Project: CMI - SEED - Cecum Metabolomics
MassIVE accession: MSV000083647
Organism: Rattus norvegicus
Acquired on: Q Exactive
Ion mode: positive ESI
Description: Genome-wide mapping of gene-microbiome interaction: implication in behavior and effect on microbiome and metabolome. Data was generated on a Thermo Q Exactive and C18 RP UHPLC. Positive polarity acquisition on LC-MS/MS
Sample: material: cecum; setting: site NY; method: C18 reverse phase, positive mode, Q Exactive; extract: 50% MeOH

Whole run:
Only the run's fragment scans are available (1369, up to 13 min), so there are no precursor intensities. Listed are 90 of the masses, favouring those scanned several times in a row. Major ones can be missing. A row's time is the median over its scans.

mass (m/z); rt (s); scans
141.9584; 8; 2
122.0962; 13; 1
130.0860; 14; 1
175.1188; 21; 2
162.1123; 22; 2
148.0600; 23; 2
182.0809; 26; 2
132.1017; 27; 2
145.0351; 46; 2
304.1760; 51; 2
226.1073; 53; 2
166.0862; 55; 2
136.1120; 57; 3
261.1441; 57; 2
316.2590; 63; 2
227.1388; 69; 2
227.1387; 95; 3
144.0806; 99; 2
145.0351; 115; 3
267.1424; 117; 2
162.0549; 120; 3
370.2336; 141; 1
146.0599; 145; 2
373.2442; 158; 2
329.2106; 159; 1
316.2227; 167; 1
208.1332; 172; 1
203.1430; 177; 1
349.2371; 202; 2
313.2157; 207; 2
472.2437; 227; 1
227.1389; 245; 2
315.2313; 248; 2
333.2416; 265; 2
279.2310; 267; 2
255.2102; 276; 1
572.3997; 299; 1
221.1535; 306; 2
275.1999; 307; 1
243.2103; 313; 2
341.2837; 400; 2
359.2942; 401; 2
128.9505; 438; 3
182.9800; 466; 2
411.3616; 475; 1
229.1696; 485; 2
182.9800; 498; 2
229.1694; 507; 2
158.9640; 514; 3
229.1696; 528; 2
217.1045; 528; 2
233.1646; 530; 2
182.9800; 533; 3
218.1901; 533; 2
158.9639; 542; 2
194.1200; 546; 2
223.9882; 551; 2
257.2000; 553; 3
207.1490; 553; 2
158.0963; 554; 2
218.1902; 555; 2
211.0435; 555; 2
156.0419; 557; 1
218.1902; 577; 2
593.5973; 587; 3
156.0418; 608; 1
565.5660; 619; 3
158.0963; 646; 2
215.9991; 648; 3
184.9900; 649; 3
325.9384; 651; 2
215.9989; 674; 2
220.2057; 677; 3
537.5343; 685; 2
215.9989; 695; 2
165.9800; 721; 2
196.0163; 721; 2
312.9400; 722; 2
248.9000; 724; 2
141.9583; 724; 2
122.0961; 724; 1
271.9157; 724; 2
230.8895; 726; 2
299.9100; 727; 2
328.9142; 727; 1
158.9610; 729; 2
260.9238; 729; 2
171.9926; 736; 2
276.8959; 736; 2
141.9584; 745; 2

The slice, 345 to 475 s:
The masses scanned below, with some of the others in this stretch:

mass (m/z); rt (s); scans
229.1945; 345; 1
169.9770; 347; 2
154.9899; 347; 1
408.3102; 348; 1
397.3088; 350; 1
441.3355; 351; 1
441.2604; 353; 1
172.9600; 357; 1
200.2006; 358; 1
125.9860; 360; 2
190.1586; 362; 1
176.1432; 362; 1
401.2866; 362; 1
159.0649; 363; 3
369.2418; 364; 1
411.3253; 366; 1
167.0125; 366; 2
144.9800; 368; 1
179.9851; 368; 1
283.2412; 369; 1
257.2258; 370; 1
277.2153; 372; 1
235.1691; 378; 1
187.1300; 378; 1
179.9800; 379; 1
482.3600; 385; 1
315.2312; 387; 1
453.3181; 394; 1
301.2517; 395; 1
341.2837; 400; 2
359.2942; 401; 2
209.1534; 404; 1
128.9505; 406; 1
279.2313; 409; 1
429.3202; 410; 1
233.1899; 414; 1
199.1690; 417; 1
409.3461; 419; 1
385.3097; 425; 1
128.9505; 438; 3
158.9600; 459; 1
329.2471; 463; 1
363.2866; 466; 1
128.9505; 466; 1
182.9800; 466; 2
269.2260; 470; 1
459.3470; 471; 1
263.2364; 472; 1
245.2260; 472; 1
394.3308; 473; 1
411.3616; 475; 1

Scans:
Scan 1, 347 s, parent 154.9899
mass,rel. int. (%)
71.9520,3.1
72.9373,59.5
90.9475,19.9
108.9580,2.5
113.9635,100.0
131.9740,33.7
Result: Likely inorganic or metal-containing ion. Estimated probability 0.80.

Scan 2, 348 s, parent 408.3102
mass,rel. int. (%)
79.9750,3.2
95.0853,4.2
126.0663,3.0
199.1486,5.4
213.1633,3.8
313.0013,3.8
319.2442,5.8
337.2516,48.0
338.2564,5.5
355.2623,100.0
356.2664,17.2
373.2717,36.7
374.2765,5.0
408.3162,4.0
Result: Likely formula C24H38O4 ([M+NH4]+, ion C24H42NO4+). Estimated probability 0.95. Likely class: Steroids and steroid derivatives.
Possible structures for C24H38O4 [M+NH4]+ (probability):
- 12alpha-hydroxy-3-oxo-5beta-cholan-24-oate, CC(CCC(=O)O)C1CCC2C3CCC4CC(=O)CCC4(C)C3CC(O)C12C 0.28
- 7alpha-hydroxy-3-oxo-5beta-cholan-24-oate, CC(CCC(=O)O)C1CCC2C3C(O)CC4CC(=O)CCC4(C)C3CCC12C 0.21
- CC(CCC(=O)O)C1CCC2C3CC(=O)C4CC(O)CCC4(C)C3CCC12C 0.03
- something else 0.48
Fragment ions:
- 95.0853 C7H11+
- 199.1486 C15H19+
- 337.2516 C24H33O+
- 355.2623 C24H35O2+ loss of 2 H2O + NH3

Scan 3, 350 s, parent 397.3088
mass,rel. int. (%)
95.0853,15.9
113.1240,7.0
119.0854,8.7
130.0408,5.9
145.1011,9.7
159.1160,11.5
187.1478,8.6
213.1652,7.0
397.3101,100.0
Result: Tentative composition C27H41O2+. Estimated probability 0.72.
Possible structures (probability):
- 20S,23,24-trihydroxycholecalciferol, C=C1CCC(O)CC1=CC=C1CCCC2(C)C1CCC2C(C)(O)CC(O)C(O)C(C)C as [M+H-2H2O]+ 0.10
- C=C1CCC(O)CC1=CC=C1CCCC2(C)C1CCC2C(C)CC#CC(C)(C)O as [M+H]+ 0.05
- CC(=O)C12C3CCCCC3C1CC1C3CCC4CC(=O)CCC4(C)C3CCC12C as [M+H]+ 0.04
- C=C1CCC(O)CC1=CC=C1CCCC2(C)C1CCC2C(C)CC(O)C(O)C(C)(C)O as [M+H-2H2O]+ 0.04
- something else 0.77
Fragment ions:
- 95.0853 C7H11+
- 119.0854 C9H11+
- 130.0408 C9H6O+•
- 145.1011 C11H13+
- 159.1160 C12H15+
- 187.1478 C14H19+
- 397.3101 precursor

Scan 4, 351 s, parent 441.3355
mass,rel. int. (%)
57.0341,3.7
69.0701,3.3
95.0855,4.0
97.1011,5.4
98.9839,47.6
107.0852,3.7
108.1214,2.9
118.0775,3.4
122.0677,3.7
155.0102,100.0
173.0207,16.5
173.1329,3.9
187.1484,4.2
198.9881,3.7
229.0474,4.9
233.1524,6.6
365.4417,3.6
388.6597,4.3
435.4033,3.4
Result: Ion formula C29H45O3+; adduct and structure open. A better scan would help confirm this. Much of the strong signal is not assigned to this ion.

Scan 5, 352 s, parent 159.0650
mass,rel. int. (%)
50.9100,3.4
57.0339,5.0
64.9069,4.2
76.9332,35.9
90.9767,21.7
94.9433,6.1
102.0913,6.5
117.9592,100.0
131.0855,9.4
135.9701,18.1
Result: Likely inorganic or metal-containing ion. Estimated probability 0.80.

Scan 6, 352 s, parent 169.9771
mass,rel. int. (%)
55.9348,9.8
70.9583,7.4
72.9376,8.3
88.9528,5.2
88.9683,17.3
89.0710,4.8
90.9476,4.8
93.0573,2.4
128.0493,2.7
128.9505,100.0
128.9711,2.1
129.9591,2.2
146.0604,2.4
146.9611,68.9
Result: Likely inorganic or metal-containing ion. Estimated probability 0.80.

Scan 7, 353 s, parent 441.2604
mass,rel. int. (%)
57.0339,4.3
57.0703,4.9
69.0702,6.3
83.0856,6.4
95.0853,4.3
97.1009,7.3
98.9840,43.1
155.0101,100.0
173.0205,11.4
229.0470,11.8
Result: A weak lead: LPG O-14:1, C20H41O8P, [M+H]+. Estimated probability 0.64.
Fragment ions:
- 57.0339 C3H5O+
- 57.0703 C4H9+
- 69.0702 C5H9+
- 83.0856 C6H11+
- 95.0853 C7H11+
- 97.1009 C7H13+
- 98.9840 H4O4P+
- 155.0101 C3H8O5P+
- 173.0205 C3H10O6P+
- 229.0470 C6H14O7P+

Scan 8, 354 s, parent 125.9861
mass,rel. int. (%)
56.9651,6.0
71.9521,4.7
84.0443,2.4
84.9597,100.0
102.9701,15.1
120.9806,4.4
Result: Probably not a sample metabolite as such: calcium adduct ion, CaC3H4NO2+. Estimated probability 0.65.

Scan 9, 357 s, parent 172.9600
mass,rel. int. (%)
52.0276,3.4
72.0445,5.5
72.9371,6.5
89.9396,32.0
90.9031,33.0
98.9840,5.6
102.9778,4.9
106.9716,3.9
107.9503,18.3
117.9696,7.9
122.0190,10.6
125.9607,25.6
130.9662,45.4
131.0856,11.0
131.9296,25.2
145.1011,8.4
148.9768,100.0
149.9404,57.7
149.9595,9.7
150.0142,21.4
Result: Likely inorganic or metal-containing ion. Estimated probability 0.80.

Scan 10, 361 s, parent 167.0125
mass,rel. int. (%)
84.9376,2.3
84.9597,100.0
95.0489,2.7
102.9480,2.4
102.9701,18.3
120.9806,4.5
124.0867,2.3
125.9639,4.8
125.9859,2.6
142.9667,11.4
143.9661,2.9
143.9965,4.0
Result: Likely inorganic or metal-containing ion. Estimated probability 0.80.

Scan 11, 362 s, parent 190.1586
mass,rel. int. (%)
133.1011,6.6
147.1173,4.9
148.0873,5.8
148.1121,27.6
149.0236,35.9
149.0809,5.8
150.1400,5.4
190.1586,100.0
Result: Tentative composition C13H20N+.

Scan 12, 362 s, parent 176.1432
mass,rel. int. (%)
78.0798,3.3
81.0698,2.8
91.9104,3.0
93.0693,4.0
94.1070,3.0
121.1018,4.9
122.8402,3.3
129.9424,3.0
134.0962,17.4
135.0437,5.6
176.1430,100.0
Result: Ion formula C12H18N+; adduct and structure open. A better scan would help confirm this. Estimated probability 0.97.
Fragment ions:
- 81.0698 C6H9+ loss of C6H9N
- 93.0693 C7H9+ loss of C5H9N
- 121.1018 C9H13+ loss of C3H5N
- 134.0962 C9H12N+ loss of C3H6
- 176.1430 precursor

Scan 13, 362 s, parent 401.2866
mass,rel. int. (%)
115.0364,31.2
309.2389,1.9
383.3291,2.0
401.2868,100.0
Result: Likely formula C20H42O6 ([M+Na]+, ion C20H42NaO6+). Estimated probability 0.85.
Fragment ions:
- 115.0364 C3H8NaO3+
- 309.2389 C17H34NaO3+ loss of C3H8O3
- 401.2868 precursor

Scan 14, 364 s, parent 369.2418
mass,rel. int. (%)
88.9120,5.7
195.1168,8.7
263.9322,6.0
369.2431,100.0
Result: Tentative composition C24H33O3+.

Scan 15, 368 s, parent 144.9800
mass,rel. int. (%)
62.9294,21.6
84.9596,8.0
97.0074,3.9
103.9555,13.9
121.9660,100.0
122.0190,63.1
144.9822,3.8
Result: Likely inorganic or metal-containing ion. Estimated probability 0.80.

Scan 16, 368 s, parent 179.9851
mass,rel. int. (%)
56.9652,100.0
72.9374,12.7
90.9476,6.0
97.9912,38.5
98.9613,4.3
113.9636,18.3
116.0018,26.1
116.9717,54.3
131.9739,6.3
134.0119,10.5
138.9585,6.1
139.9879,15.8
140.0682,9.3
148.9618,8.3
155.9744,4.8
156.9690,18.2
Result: Likely inorganic or metal-containing ion. Estimated probability 0.80.

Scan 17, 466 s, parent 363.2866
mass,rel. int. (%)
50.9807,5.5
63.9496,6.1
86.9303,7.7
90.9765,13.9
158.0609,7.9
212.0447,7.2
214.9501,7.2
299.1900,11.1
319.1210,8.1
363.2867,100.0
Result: Tentative composition C21H40NaO3+. Another ion of the same compound would help confirm this.

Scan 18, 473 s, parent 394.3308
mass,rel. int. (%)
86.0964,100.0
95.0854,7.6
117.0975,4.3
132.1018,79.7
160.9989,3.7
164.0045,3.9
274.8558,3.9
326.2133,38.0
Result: Probably FA 18:2 amide of leucine, C24H43NO3, as [M+H]+. Estimated probability 0.76.
Fragment ions:
- 86.0964 C5H12N+
- 95.0854 C7H11+
- 132.1018 C6H14NO2+

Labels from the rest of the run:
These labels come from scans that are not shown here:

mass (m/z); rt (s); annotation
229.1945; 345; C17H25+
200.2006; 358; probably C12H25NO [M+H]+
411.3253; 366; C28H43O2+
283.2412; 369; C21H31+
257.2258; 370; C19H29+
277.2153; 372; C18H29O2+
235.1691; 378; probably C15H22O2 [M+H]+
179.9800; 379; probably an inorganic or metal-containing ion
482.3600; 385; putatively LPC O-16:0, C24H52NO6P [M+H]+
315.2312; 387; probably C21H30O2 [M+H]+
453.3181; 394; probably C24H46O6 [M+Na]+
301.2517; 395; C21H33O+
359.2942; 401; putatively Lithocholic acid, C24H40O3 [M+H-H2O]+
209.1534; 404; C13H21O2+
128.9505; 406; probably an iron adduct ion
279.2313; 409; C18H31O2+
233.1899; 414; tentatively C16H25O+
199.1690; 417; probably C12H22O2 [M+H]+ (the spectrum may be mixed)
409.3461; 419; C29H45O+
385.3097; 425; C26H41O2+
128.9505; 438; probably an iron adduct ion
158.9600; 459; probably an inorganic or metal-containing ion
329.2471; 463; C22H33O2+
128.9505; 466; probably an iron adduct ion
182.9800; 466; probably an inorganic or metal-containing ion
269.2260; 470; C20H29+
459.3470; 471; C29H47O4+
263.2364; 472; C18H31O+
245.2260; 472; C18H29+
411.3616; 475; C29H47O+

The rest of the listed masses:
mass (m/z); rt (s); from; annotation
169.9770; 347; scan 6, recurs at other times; probably an inorganic or metal-containing ion (perhaps background, or a peak's tail)
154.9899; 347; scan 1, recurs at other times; probably an inorganic or metal-containing ion (perhaps background, or a peak's tail)
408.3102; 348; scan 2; probably C24H38O4 [M+NH4]+
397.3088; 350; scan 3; tentatively C27H41O2+
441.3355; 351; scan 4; probably C29H45O3+ (the spectrum may be mixed)
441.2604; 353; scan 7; tentatively LPG O-14:1, C20H41O8P [M+H]+
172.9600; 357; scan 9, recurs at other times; probably an inorganic or metal-containing ion (perhaps background, or a peak's tail)
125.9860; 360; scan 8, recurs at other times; probably a calcium adduct ion (perhaps background, or a peak's tail)
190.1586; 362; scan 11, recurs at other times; tentatively C13H20N+ (perhaps background, or a peak's tail)
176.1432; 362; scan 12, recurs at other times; probably C12H18N+ (perhaps background, or a peak's tail)
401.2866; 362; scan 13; probably C20H42O6 [M+Na]+
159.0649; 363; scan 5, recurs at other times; probably an inorganic or metal-containing ion (perhaps background, or a peak's tail)
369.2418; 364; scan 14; tentatively C24H33O3+
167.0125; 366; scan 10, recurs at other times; probably an inorganic or metal-containing ion (perhaps background, or a peak's tail)
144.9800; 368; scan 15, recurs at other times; probably an inorganic or metal-containing ion (perhaps background, or a peak's tail)
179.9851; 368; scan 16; probably an inorganic or metal-containing ion
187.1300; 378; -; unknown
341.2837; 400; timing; probably [M+H-2H2O]+ of the molecule that gives 359.2942 (putatively Lithocholic acid)
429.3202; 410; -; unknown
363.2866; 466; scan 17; tentatively C21H40NaO3+
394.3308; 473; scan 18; likely FA 18:2 amide of leucine, C24H43NO3 [M+H]+

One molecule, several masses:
- At 401 s, 2 masses probably come from one molecule, putatively Lithocholic acid (C24H40O3): 359.2942 [M+H-H2O]+ and 341.2837 [M+H-2H2O]+.